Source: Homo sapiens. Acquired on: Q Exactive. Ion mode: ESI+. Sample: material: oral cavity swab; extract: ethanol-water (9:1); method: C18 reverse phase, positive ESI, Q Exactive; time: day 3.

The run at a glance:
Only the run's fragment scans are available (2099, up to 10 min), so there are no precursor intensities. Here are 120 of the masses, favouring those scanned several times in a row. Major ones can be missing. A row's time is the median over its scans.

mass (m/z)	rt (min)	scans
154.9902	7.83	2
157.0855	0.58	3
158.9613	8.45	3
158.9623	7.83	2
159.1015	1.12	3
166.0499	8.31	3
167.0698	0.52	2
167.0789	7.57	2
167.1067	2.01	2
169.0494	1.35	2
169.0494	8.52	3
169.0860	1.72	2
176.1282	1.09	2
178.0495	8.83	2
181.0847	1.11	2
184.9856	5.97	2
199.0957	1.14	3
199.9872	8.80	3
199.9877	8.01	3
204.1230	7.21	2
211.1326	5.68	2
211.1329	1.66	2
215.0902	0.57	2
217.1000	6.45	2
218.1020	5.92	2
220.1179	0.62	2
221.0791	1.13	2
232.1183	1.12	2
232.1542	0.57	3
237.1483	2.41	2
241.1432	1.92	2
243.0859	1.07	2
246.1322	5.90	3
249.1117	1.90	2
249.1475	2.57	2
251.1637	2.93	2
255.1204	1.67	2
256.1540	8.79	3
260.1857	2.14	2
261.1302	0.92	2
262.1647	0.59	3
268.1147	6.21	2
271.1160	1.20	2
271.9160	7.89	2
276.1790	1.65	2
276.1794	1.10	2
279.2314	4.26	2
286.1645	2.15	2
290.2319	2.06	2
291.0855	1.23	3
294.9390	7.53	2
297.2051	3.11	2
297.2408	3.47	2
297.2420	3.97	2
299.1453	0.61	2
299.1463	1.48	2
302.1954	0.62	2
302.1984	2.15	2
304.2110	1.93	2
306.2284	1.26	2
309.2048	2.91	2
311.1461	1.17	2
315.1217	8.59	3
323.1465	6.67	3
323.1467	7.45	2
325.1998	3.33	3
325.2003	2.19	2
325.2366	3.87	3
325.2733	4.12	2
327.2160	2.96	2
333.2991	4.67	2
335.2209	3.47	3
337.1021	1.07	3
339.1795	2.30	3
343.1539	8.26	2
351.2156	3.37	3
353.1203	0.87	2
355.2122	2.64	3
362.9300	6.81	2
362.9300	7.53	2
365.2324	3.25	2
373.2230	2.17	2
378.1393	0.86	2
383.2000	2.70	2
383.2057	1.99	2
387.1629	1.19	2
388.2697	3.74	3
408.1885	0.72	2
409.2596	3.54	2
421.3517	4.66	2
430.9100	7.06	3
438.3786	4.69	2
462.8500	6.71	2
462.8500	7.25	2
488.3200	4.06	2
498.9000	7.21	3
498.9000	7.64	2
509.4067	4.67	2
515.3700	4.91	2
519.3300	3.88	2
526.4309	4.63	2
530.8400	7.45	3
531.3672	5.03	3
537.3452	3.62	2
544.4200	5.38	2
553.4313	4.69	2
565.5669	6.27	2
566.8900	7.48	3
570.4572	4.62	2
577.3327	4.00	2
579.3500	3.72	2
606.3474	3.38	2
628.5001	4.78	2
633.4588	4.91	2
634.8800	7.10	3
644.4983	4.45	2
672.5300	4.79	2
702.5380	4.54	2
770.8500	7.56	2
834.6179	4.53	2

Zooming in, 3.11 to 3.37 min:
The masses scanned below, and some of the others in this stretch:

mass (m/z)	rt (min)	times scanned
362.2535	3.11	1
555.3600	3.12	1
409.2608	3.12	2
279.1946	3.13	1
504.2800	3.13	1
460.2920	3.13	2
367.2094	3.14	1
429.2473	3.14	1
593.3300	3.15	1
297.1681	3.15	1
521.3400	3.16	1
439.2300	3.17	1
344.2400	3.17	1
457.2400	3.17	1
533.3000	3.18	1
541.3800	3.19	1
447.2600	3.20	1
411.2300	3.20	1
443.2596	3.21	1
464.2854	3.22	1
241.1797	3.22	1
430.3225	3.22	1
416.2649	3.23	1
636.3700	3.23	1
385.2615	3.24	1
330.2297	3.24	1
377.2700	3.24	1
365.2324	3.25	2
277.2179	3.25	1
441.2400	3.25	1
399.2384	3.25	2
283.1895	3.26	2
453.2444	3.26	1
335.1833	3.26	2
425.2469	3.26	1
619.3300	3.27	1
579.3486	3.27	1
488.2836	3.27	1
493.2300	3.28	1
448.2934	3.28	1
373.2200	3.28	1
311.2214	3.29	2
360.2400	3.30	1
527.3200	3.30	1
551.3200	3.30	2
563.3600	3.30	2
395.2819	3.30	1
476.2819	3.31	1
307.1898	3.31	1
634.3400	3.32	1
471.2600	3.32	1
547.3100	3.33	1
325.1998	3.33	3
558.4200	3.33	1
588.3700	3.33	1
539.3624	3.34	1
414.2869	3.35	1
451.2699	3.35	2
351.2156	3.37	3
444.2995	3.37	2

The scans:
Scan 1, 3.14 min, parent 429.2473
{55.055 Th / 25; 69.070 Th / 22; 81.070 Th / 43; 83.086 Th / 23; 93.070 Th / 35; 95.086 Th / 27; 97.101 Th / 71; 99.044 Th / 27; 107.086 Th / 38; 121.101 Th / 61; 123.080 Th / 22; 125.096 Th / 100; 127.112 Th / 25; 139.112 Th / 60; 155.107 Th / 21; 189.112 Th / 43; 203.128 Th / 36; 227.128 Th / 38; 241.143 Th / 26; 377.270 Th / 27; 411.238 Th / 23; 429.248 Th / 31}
Composition C22H37O8+; not identified further. Confidence 0.98.
Fragment ions:
- m/z 429.248 C22H37O8+ (precursor)
- m/z 411.238 C22H35O7+ (loss of H2O)
- m/z 241.143 C13H21O4+
- m/z 227.128 C12H19O4+
- m/z 203.128 C10H19O4+
- m/z 189.112 C9H17O4+
- m/z 155.107 C9H15O2+
- m/z 139.112 C9H15O+
- m/z 127.112 C8H15O+
- m/z 107.086 C8H11+
- m/z 99.044 C5H7O2+
- m/z 97.101 C7H13+
- m/z 95.086 C7H11+
- m/z 93.070 C7H9+
- m/z 83.086 C6H11+
- m/z 81.070 C6H9+
- m/z 69.070 C5H9+
- m/z 55.055 C4H7+

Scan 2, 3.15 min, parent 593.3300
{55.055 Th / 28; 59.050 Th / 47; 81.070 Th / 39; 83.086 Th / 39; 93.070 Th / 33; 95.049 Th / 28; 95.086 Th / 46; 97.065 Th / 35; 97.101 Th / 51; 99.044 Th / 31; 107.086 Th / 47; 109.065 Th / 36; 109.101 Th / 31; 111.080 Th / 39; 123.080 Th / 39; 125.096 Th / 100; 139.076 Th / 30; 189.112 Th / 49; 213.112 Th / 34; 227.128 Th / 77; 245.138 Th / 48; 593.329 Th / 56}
Ion C30H50NaO10+, likely [M+Na]+ of C30H50O10; structure open. This ion alone may not settle the call. Confidence 0.74.
Fragment ions:
- m/z 593.329 C30H50NaO10+ (precursor)
- m/z 227.128 C12H19O4+
- m/z 213.112 C11H17O4+
- m/z 189.112 C9H17O4+
- m/z 139.076 C8H11O2+
- m/z 111.080 C7H11O+
- m/z 109.101 C8H13+
- m/z 109.065 C7H9O+
- m/z 107.086 C8H11+
- m/z 99.044 C5H7O2+
- m/z 97.101 C7H13+
- m/z 97.065 C6H9O+
- m/z 95.086 C7H11+
- m/z 95.049 C6H7O+
- m/z 93.070 C7H9+
- m/z 83.086 C6H11+
- m/z 81.070 C6H9+
- m/z 59.050 C3H7O+
- m/z 55.055 C4H7+

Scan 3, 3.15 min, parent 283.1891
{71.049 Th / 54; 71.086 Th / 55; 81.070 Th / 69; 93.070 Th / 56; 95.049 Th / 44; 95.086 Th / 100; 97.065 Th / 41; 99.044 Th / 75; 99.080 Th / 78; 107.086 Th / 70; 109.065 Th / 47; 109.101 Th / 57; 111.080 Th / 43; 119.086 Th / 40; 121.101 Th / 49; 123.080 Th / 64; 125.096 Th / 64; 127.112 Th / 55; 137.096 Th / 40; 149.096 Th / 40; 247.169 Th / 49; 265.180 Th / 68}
Composition C16H27O4+; not identified further. Confidence 0.99.
Fragment ions:
- m/z 265.180 C16H25O3+ (loss of H2O)
- m/z 247.169 C16H23O2+ (loss of 2 H2O)
- m/z 127.112 C8H15O+
- m/z 119.086 C9H11+
- m/z 111.080 C7H11O+
- m/z 109.101 C8H13+
- m/z 109.065 C7H9O+
- m/z 107.086 C8H11+
- m/z 99.080 C6H11O+
- m/z 99.044 C5H7O2+
- m/z 97.065 C6H9O+
- m/z 95.086 C7H11+
- m/z 95.049 C6H7O+
- m/z 93.070 C7H9+
- m/z 81.070 C6H9+
- m/z 71.086 C5H11+
- m/z 71.049 C4H7O+

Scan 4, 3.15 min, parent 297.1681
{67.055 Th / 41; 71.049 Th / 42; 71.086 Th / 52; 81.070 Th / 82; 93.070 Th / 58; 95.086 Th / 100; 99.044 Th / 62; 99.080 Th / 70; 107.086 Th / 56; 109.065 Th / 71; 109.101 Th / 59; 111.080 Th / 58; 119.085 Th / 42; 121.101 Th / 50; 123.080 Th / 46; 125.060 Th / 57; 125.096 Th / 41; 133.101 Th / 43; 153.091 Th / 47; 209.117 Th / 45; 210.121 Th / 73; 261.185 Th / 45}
Composition C16H25O5+; not identified further. Confidence 0.97.
Fragment ions:
- m/z 209.117 C12H17O3+ (loss of C4H8O2)
- m/z 125.060 C7H9O2+
- m/z 119.085 C9H11+
- m/z 111.080 C7H11O+
- m/z 109.101 C8H13+
- m/z 109.065 C7H9O+
- m/z 107.086 C8H11+
- m/z 99.080 C6H11O+
- m/z 99.044 C5H7O2+
- m/z 95.086 C7H11+
- m/z 93.070 C7H9+
- m/z 81.070 C6H9+
- m/z 71.086 C5H11+
- m/z 71.049 C4H7O+
- m/z 67.055 C5H7+

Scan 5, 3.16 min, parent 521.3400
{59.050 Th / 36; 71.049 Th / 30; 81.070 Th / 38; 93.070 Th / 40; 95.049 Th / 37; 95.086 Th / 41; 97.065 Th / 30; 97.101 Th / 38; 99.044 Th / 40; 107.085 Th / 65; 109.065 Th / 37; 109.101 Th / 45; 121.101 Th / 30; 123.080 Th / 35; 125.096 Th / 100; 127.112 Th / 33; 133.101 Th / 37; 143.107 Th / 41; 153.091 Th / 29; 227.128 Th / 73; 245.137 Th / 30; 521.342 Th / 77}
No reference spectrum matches. Ranked ion formulas (unconfirmed): C29H49N2O4S+, score 0.18. Fragments with one fitting formula: 109.101 C8H13+, 107.085 C8H11+, 97.101 C7H13+, 95.086 C7H11+, 93.070 C7H9+, 81.070 C6H9+, 59.050 C3H7O+.

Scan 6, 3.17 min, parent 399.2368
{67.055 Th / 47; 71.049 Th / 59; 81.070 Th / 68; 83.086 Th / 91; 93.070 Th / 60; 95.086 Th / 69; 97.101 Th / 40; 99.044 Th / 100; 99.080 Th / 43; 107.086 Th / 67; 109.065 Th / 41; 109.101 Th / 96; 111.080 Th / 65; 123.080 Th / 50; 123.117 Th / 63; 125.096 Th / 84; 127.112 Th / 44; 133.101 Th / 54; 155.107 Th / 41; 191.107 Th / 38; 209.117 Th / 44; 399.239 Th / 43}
Best ion formula, uncertain: C21H35O7+. Confidence 0.74.
Fragment ions:
- m/z 399.239 C21H35O7+ (precursor)
- m/z 209.117 C12H17O3+
- m/z 191.107 C12H15O2+
- m/z 155.107 C9H15O2+
- m/z 127.112 C8H15O+
- m/z 123.117 C9H15+
- m/z 111.080 C7H11O+
- m/z 109.101 C8H13+
- m/z 109.065 C7H9O+
- m/z 107.086 C8H11+
- m/z 99.080 C6H11O+
- m/z 99.044 C5H7O2+
- m/z 97.101 C7H13+
- m/z 95.086 C7H11+
- m/z 93.070 C7H9+
- m/z 83.086 C6H11+
- m/z 81.070 C6H9+
- m/z 71.049 C4H7O+
- m/z 67.055 C5H7+

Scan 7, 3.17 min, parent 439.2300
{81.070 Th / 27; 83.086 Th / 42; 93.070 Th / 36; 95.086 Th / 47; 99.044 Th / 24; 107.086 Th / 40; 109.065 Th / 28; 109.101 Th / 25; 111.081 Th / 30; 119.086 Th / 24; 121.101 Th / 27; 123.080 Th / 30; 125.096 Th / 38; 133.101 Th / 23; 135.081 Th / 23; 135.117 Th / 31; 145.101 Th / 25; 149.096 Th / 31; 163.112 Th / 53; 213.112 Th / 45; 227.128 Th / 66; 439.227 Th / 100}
Ion C21H36NaO8+, likely [M+Na]+ of C21H36O8; structure open. A better scan would help confirm this. Confidence 0.88.
Fragment ions:
- m/z 439.227 C21H36NaO8+ (precursor)
- m/z 227.128 C12H19O4+
- m/z 213.112 C11H17O4+
- m/z 163.112 C11H15O+
- m/z 145.101 C11H13+
- m/z 135.117 C10H15+
- m/z 119.086 C9H11+
- m/z 111.081 C7H11O+
- m/z 109.101 C8H13+
- m/z 109.065 C7H9O+
- m/z 107.086 C8H11+
- m/z 99.044 C5H7O2+
- m/z 95.086 C7H11+
- m/z 93.070 C7H9+
- m/z 83.086 C6H11+
- m/z 81.070 C6H9+

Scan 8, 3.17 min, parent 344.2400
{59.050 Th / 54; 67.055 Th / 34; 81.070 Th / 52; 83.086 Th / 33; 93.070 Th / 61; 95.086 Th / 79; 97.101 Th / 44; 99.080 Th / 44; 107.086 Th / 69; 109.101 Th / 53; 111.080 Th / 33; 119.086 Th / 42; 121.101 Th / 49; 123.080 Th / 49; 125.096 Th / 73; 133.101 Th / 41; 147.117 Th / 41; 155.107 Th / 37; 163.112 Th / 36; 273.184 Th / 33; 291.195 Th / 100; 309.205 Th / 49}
Ion C18H34NO5+, likely [M+NH4]+ of C18H30O5; structure open. Confidence 0.96.
Fragment ions:
- m/z 309.205 C18H29O4+ (loss of H2O + NH3)
- m/z 291.195 C18H27O3+ (loss of 2 H2O + NH3)
- m/z 273.184 C18H25O2+
- m/z 163.112 C11H15O+
- m/z 155.107 C9H15O2+
- m/z 147.117 C11H15+
- m/z 119.086 C9H11+
- m/z 111.080 C7H11O+
- m/z 109.101 C8H13+
- m/z 107.086 C8H11+
- m/z 99.080 C6H11O+
- m/z 97.101 C7H13+
- m/z 95.086 C7H11+
- m/z 93.070 C7H9+
- m/z 83.086 C6H11+
- m/z 81.070 C6H9+
- m/z 67.055 C5H7+
- m/z 59.050 C3H7O+

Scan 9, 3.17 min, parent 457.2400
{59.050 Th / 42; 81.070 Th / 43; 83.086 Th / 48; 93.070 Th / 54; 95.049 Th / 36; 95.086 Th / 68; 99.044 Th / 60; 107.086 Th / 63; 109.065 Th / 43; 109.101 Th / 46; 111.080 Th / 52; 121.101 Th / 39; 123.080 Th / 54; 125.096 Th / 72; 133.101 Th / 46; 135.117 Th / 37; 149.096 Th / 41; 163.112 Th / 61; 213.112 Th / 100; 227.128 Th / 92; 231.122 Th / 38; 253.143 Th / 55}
Best ion formula, uncertain: C21H38NaO9+. This ion alone may not settle the call. Confidence 0.77.
Fragment ions:
- m/z 227.128 C12H19O4+
- m/z 213.112 C11H17O4+
- m/z 163.112 C11H15O+
- m/z 135.117 C10H15+
- m/z 111.080 C7H11O+
- m/z 109.101 C8H13+
- m/z 109.065 C7H9O+
- m/z 107.086 C8H11+
- m/z 99.044 C5H7O2+
- m/z 95.086 C7H11+
- m/z 95.049 C6H7O+
- m/z 93.070 C7H9+
- m/z 83.086 C6H11+
- m/z 81.070 C6H9+
- m/z 59.050 C3H7O+

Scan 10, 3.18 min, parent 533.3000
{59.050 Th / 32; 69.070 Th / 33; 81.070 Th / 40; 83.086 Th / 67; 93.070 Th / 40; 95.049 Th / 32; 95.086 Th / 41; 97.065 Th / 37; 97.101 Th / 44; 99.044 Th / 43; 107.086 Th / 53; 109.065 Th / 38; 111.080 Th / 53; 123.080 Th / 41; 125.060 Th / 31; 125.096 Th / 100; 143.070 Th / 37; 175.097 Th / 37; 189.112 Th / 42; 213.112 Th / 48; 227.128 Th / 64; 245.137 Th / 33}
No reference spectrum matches. No formula scored well. Fragments with one fitting formula: 107.086 C8H11+, 97.101 C7H13+, 95.086 C7H11+, 93.070 C7H9+, 83.086 C6H11+, 81.070 C6H9+, 69.070 C5H9+, 59.050 C3H7O+.

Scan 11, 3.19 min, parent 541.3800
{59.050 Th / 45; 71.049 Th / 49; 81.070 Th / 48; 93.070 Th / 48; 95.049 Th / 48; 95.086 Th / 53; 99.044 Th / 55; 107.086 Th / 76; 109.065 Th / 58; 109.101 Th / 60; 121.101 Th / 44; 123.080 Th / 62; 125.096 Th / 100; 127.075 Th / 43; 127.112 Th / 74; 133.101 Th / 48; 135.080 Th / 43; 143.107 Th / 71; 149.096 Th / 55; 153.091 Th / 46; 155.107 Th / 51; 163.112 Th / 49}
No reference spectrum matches. No formula scored well. Fragments with one fitting formula: 109.101 C8H13+, 107.086 C8H11+, 95.086 C7H11+, 93.070 C7H9+, 81.070 C6H9+, 59.050 C3H7O+.

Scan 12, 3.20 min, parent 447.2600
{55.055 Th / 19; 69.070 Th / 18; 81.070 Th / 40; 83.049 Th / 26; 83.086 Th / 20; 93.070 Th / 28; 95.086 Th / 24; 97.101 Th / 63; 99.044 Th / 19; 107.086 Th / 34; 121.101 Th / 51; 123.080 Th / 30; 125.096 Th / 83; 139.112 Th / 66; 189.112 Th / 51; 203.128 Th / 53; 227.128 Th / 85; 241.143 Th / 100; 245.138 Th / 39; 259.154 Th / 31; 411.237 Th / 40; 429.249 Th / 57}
Best ion formula, uncertain: C22H39O9+.
Fragment ions:
- m/z 429.249 C22H37O8+ (loss of H2O)
- m/z 411.237 C22H35O7+ (loss of 2 H2O)
- m/z 259.154 C13H23O5+
- m/z 245.138 C12H21O5+
- m/z 241.143 C13H21O4+
- m/z 227.128 C12H19O4+
- m/z 203.128 C10H19O4+
- m/z 189.112 C9H17O4+
- m/z 139.112 C9H15O+
- m/z 107.086 C8H11+
- m/z 99.044 C5H7O2+
- m/z 97.101 C7H13+
- m/z 95.086 C7H11+
- m/z 93.070 C7H9+
- m/z 83.086 C6H11+
- m/z 83.049 C5H7O+
- m/z 81.070 C6H9+
- m/z 69.070 C5H9+
- m/z 55.055 C4H7+

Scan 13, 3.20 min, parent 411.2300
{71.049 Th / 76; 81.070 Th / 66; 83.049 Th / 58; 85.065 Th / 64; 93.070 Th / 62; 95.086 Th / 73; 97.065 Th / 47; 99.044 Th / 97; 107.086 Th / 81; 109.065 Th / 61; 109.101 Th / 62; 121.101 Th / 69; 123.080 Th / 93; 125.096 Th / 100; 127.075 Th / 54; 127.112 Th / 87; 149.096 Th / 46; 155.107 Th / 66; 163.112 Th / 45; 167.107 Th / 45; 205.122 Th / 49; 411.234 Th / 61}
Best ion formula, uncertain: C21H35N2O4S+. This ion alone may not settle the call. Confidence 0.71.
Fragment ions:
- m/z 411.234 C21H35N2O4S+ (precursor)
- m/z 205.122 C13H17O2+
- m/z 167.107 C10H15O2+
- m/z 163.112 C11H15O+
- m/z 155.107 C9H15O2+
- m/z 127.112 C8H15O+
- m/z 127.075 C7H11O2+
- m/z 109.101 C8H13+
- m/z 109.065 C7H9O+
- m/z 107.086 C8H11+
- m/z 99.044 C5H7O2+
- m/z 97.065 C6H9O+
- m/z 95.086 C7H11+
- m/z 93.070 C7H9+
- m/z 85.065 C5H9O+
- m/z 83.049 C5H7O+
- m/z 81.070 C6H9+
- m/z 71.049 C4H7O+

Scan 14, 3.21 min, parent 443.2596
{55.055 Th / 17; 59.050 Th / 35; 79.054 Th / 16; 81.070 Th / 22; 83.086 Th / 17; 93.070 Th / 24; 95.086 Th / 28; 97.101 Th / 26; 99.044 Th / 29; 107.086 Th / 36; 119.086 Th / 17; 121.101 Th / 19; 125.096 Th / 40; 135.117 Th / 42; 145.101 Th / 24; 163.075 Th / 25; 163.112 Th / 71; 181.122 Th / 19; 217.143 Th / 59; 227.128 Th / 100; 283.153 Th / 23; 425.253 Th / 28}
Best ion formula, uncertain: C23H39O8+. Confidence 0.56.
Fragment ions:
- m/z 425.253 C23H37O7+ (loss of H2O)
- m/z 283.153 C15H23O5+
- m/z 227.128 C12H19O4+
- m/z 217.143 C11H21O4+
- m/z 181.122 C11H17O2+
- m/z 163.112 C11H15O+
- m/z 163.075 C10H11O2+
- m/z 145.101 C11H13+
- m/z 135.117 C10H15+
- m/z 119.086 C9H11+
- m/z 107.086 C8H11+
- m/z 99.044 C5H7O2+
- m/z 97.101 C7H13+
- m/z 95.086 C7H11+
- m/z 93.070 C7H9+
- m/z 83.086 C6H11+
- m/z 81.070 C6H9+
- m/z 79.054 C6H7+
- m/z 59.050 C3H7O+
- m/z 55.055 C4H7+

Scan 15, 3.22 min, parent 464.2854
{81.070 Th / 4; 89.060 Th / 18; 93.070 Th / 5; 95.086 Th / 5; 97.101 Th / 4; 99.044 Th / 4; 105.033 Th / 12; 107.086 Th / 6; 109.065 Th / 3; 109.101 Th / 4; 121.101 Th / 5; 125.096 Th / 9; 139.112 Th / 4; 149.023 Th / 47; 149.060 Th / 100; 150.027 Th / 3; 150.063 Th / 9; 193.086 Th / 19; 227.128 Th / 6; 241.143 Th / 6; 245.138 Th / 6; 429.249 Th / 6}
Best ion formula, uncertain: C22H42NO9+.
Fragment ions:
- m/z 429.249 C22H37O8+ (loss of H2O + NH3)
- m/z 245.138 C12H21O5+
- m/z 241.143 C13H21O4+
- m/z 227.128 C12H19O4+
- m/z 193.086 C11H13O3+
- m/z 149.060 C9H9O2+
- m/z 149.023 C8H5O3+
- m/z 139.112 C9H15O+
- m/z 107.086 C8H11+
- m/z 105.033 C7H5O+
- m/z 99.044 C5H7O2+
- m/z 95.086 C7H11+
- m/z 93.070 C7H9+
- m/z 89.060 C4H9O2+
- m/z 81.070 C6H9+

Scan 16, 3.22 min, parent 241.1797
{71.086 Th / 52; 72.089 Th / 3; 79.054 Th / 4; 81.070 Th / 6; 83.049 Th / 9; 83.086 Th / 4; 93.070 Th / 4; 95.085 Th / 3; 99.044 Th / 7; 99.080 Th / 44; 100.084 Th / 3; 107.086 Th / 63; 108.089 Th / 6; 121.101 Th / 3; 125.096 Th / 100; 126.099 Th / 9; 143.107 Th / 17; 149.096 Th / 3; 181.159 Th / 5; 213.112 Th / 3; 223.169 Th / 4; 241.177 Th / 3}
Ion C14H25O3+, likely [M+H]+ of C14H24O3; structure open. Confidence 0.81.
Fragment ions:
- m/z 241.177 C14H25O3+ (precursor)
- m/z 223.169 C14H23O2+ (loss of H2O)
- m/z 181.159 C12H21O+ (loss of C2H4O2)
- m/z 143.107 C8H15O2+ (loss of C6H10O)
- m/z 107.086 C8H11+
- m/z 99.080 C6H11O+
- m/z 99.044 C5H7O2+
- m/z 83.086 C6H11+
- m/z 83.049 C5H7O+
- m/z 81.070 C6H9+
- m/z 71.086 C5H11+

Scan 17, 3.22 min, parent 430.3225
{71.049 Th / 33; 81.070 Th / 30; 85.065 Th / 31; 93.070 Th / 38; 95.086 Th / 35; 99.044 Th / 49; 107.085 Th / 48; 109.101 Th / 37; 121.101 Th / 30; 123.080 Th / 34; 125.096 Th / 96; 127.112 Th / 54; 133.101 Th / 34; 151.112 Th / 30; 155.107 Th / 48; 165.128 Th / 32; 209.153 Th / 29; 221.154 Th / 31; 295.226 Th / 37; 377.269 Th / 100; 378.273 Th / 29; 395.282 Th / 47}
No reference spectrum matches. No formula scored well. Fragments with one fitting formula: 109.101 C8H13+, 107.085 C8H11+, 95.086 C7H11+, 93.070 C7H9+, 81.070 C6H9+.

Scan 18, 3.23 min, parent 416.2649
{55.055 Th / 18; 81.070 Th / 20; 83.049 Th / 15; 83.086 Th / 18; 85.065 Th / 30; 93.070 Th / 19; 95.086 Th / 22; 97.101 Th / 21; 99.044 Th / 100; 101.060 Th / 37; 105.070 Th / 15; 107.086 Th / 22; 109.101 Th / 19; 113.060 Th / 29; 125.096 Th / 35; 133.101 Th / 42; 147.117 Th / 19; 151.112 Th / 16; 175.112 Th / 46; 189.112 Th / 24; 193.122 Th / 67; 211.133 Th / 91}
Ion C21H38NO7+, likely [M+NH4]+ of C21H34O7; structure open. Confidence 0.97.
Fragment ions:
- m/z 211.133 C12H19O3+
- m/z 193.122 C12H17O2+
- m/z 189.112 C9H17O4+
- m/z 175.112 C12H15O+
- m/z 151.112 C10H15O+
- m/z 147.117 C11H15+
- m/z 113.060 C6H9O2+
- m/z 109.101 C8H13+
- m/z 107.086 C8H11+
- m/z 105.070 C8H9+
- m/z 101.060 C5H9O2+
- m/z 99.044 C5H7O2+
- m/z 97.101 C7H13+
- m/z 95.086 C7H11+
- m/z 93.070 C7H9+
- m/z 85.065 C5H9O+
- m/z 83.086 C6H11+
- m/z 83.049 C5H7O+
- m/z 81.070 C6H9+
- m/z 55.055 C4H7+

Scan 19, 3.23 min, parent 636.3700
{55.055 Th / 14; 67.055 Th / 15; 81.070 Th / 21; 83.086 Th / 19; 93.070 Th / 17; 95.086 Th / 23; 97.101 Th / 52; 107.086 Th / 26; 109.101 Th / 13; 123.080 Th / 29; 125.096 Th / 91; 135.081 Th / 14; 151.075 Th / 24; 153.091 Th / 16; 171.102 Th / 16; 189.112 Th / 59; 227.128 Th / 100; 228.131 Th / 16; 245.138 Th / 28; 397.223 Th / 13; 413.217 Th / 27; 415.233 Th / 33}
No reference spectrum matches. Ranked ion formulas (unconfirmed): C32H55NNaO10+, score 0.09. Fragments with one fitting formula: 109.101 C8H13+, 107.086 C8H11+, 97.101 C7H13+, 95.086 C7H11+, 93.070 C7H9+, 83.086 C6H11+, 81.070 C6H9+, 67.055 C5H7+, 55.055 C4H7+.

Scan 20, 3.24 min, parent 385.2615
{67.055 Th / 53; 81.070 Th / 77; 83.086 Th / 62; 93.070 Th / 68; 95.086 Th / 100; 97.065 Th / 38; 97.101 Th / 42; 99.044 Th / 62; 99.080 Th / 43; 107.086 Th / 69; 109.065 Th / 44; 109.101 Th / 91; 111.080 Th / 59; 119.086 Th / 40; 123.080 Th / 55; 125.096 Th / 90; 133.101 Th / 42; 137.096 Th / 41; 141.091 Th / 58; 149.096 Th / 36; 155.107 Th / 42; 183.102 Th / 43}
Composition C21H37O6+; not identified further. This ion alone may not settle the call. Confidence 0.97.
Fragment ions:
- m/z 183.102 C10H15O3+
- m/z 155.107 C9H15O2+
- m/z 141.091 C8H13O2+
- m/z 119.086 C9H11+
- m/z 111.080 C7H11O+
- m/z 109.101 C8H13+
- m/z 109.065 C7H9O+
- m/z 107.086 C8H11+
- m/z 99.080 C6H11O+
- m/z 99.044 C5H7O2+
- m/z 97.101 C7H13+
- m/z 97.065 C6H9O+
- m/z 95.086 C7H11+
- m/z 93.070 C7H9+
- m/z 83.086 C6H11+
- m/z 81.070 C6H9+
- m/z 67.055 C5H7+

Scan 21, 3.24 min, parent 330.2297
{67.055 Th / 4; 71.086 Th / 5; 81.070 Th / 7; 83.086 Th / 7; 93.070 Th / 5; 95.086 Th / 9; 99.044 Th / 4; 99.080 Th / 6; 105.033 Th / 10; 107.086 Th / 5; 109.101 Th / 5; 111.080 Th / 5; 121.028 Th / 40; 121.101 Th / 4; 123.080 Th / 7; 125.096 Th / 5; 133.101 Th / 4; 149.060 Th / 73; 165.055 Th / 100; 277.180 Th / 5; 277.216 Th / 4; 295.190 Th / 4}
Best ion formula, uncertain: C17H32NO5+. This ion alone may not settle the call. Confidence 0.57.
Fragment ions:
- m/z 277.180 C17H25O3+ (loss of 2 H2O + NH3)
- m/z 165.055 C9H9O3+
- m/z 149.060 C9H9O2+
- m/z 121.028 C7H5O2+
- m/z 111.080 C7H11O+
- m/z 109.101 C8H13+
- m/z 107.086 C8H11+
- m/z 105.033 C7H5O+
- m/z 99.080 C6H11O+
- m/z 99.044 C5H7O2+
- m/z 95.086 C7H11+
- m/z 93.070 C7H9+
- m/z 83.086 C6H11+
- m/z 81.070 C6H9+
- m/z 71.086 C5H11+

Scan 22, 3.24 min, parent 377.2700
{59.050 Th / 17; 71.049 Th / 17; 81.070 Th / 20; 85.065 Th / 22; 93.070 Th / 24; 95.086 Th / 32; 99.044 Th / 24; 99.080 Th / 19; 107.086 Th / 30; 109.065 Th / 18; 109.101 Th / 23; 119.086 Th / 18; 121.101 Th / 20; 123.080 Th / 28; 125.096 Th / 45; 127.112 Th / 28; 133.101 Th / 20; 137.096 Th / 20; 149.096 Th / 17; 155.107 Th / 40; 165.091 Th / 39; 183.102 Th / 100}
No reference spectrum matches. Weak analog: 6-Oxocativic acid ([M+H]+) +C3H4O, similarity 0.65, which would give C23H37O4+. Ranked ion formulas (unconfirmed): C23H37O4+, score 0.43. Fragments with one fitting formula: 119.086 C9H11+, 109.101 C8H13+, 107.086 C8H11+, 95.086 C7H11+, 93.070 C7H9+, 81.070 C6H9+, 59.050 C3H7O+.

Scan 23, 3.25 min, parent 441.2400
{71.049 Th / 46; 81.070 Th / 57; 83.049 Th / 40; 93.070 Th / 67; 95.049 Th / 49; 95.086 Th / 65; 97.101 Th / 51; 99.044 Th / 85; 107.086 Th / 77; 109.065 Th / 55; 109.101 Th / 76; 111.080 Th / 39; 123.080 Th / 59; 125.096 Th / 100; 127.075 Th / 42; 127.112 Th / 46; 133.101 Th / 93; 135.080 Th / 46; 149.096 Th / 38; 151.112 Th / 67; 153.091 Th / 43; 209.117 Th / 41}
Best ion formula, uncertain: C25H38KO4+. A better scan would help confirm this. Confidence 0.73.
Fragment ions:
- m/z 209.117 C12H17O3+
- m/z 151.112 C10H15O+
- m/z 127.112 C8H15O+
- m/z 127.075 C7H11O2+
- m/z 111.080 C7H11O+
- m/z 109.101 C8H13+
- m/z 109.065 C7H9O+
- m/z 107.086 C8H11+
- m/z 99.044 C5H7O2+
- m/z 97.101 C7H13+
- m/z 95.086 C7H11+
- m/z 95.049 C6H7O+
- m/z 93.070 C7H9+
- m/z 83.049 C5H7O+
- m/z 81.070 C6H9+
- m/z 71.049 C4H7O+

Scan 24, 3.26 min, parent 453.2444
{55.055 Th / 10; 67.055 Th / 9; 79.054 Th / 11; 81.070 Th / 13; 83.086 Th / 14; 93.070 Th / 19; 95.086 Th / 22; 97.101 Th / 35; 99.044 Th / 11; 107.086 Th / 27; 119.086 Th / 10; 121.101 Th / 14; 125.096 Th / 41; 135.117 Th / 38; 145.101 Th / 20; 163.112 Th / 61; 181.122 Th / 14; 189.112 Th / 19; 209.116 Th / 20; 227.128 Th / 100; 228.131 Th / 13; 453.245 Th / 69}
Best ion formula, uncertain: C24H37O8+. This ion alone may not settle the call. Confidence 0.74.
Fragment ions:
- m/z 453.245 C24H37O8+ (precursor)
- m/z 227.128 C12H19O4+
- m/z 209.116 C12H17O3+
- m/z 189.112 C9H17O4+
- m/z 181.122 C11H17O2+
- m/z 163.112 C11H15O+
- m/z 145.101 C11H13+
- m/z 135.117 C10H15+
- m/z 119.086 C9H11+
- m/z 107.086 C8H11+
- m/z 99.044 C5H7O2+
- m/z 97.101 C7H13+
- m/z 95.086 C7H11+
- m/z 93.070 C7H9+
- m/z 83.086 C6H11+
- m/z 81.070 C6H9+
- m/z 79.054 C6H7+
- m/z 67.055 C5H7+
- m/z 55.055 C4H7+

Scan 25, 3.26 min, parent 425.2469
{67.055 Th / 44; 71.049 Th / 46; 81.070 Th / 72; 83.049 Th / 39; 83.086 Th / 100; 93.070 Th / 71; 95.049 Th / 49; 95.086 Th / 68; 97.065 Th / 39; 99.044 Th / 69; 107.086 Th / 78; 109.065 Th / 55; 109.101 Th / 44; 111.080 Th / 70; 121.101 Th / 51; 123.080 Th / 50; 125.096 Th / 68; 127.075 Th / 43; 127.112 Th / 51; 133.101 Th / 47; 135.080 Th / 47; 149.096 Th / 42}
Best ion formula, uncertain: C21H38NaO7+. A better scan would help confirm this. Confidence 0.67.
Fragment ions:
- m/z 127.112 C8H15O+
- m/z 127.075 C7H11O2+
- m/z 111.080 C7H11O+
- m/z 109.101 C8H13+
- m/z 109.065 C7H9O+
- m/z 107.086 C8H11+
- m/z 99.044 C5H7O2+
- m/z 97.065 C6H9O+
- m/z 95.086 C7H11+
- m/z 95.049 C6H7O+
- m/z 93.070 C7H9+
- m/z 83.086 C6H11+
- m/z 83.049 C5H7O+
- m/z 81.070 C6H9+
- m/z 71.049 C4H7O+
- m/z 67.055 C5H7+

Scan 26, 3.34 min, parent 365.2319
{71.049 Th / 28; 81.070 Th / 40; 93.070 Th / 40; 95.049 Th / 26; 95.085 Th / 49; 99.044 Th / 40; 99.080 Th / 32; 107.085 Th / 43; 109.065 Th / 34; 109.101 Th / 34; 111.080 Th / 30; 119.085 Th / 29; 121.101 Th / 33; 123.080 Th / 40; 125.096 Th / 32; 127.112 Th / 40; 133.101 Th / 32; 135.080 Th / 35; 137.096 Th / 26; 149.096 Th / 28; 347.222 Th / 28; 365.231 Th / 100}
Best ion formula, uncertain: C21H33O5+. Confidence 0.81.
Fragment ions:
- m/z 365.231 C21H33O5+ (precursor)
- m/z 347.222 C21H31O4+ (loss of H2O)
- m/z 127.112 C8H15O+
- m/z 119.085 C9H11+
- m/z 111.080 C7H11O+
- m/z 109.101 C8H13+
- m/z 109.065 C7H9O+
- m/z 107.085 C8H11+
- m/z 99.080 C6H11O+
- m/z 99.044 C5H7O2+
- m/z 95.085 C7H11+
- m/z 95.049 C6H7O+
- m/z 93.070 C7H9+
- m/z 81.070 C6H9+
- m/z 71.049 C4H7O+

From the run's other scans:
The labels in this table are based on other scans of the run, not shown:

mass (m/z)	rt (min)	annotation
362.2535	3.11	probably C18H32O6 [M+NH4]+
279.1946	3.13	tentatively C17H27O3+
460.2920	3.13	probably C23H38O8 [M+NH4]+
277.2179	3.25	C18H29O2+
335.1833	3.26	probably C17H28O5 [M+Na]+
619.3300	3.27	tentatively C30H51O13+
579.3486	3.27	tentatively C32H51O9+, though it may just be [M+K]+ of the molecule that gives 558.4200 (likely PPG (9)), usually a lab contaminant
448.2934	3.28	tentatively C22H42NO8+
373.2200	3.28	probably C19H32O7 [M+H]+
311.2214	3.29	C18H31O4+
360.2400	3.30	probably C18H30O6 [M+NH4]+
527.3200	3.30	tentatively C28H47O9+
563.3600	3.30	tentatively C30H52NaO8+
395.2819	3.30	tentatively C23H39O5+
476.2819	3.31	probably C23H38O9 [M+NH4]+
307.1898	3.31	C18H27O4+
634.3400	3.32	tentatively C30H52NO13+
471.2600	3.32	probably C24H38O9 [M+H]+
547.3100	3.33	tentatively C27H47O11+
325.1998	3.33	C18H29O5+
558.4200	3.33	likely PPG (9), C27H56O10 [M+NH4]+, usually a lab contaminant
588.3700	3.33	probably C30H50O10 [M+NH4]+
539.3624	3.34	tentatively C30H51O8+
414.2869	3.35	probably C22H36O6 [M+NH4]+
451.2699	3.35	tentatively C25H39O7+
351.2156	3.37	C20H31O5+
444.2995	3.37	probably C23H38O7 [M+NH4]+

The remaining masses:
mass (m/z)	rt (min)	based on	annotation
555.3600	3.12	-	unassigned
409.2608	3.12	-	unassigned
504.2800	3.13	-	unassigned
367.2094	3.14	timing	probably [M+Na]+ of the molecule that gives 362.2535 (C18H32O6)
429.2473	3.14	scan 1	C22H37O8+
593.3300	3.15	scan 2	probably C30H50O10 [M+Na]+
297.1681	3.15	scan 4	C16H25O5+
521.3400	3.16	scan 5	unassigned
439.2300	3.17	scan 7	probably C21H36O8 [M+Na]+
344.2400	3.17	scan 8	probably C18H30O5 [M+NH4]+
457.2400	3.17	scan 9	tentatively C21H38NaO9+
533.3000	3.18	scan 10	unassigned
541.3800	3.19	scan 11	unassigned
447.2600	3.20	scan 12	tentatively C22H39O9+
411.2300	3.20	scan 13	tentatively C21H35N2O4S+
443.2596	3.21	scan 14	tentatively C23H39O8+
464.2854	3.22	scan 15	tentatively C22H42NO9+
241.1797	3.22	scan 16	probably C14H24O3 [M+H]+
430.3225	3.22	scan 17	unassigned
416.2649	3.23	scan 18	probably C21H34O7 [M+NH4]+
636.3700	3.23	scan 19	unassigned
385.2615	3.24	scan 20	probably C21H37O6+
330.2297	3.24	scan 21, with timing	probably [M+NH4]+ of the molecule that gives 335.1833 (C17H28O5)
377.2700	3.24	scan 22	unassigned
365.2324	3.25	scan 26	tentatively C21H33O5+
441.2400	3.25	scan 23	tentatively C25H38KO4+
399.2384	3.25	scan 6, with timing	probably [M+H]+ of the molecule that gives 416.2649 (C21H34O7)
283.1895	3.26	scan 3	C16H27O4+
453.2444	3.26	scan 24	tentatively C24H37O8+
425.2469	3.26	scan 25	tentatively C21H38NaO7+
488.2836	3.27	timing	probably [M+NH4]+ of the molecule that gives 471.2600 (C24H38O9)
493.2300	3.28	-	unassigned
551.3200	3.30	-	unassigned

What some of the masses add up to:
- At 3.11 min, 2 masses probably come from one molecule, C18H32O6: 362.2535 [M+NH4]+ and 367.2094 [M+Na]+.
- At 3.23 min, 2 masses probably come from one molecule, C21H34O7: 416.2649 [M+NH4]+ and 399.2384 [M+H]+.
- At 3.26 min, 2 masses probably come from one molecule, C17H28O5: 335.1833 [M+Na]+ and 330.2297 [M+NH4]+.
- At 3.32 min, 2 masses probably come from one molecule, C24H38O9: 471.2600 [M+H]+ and 488.2836 [M+NH4]+.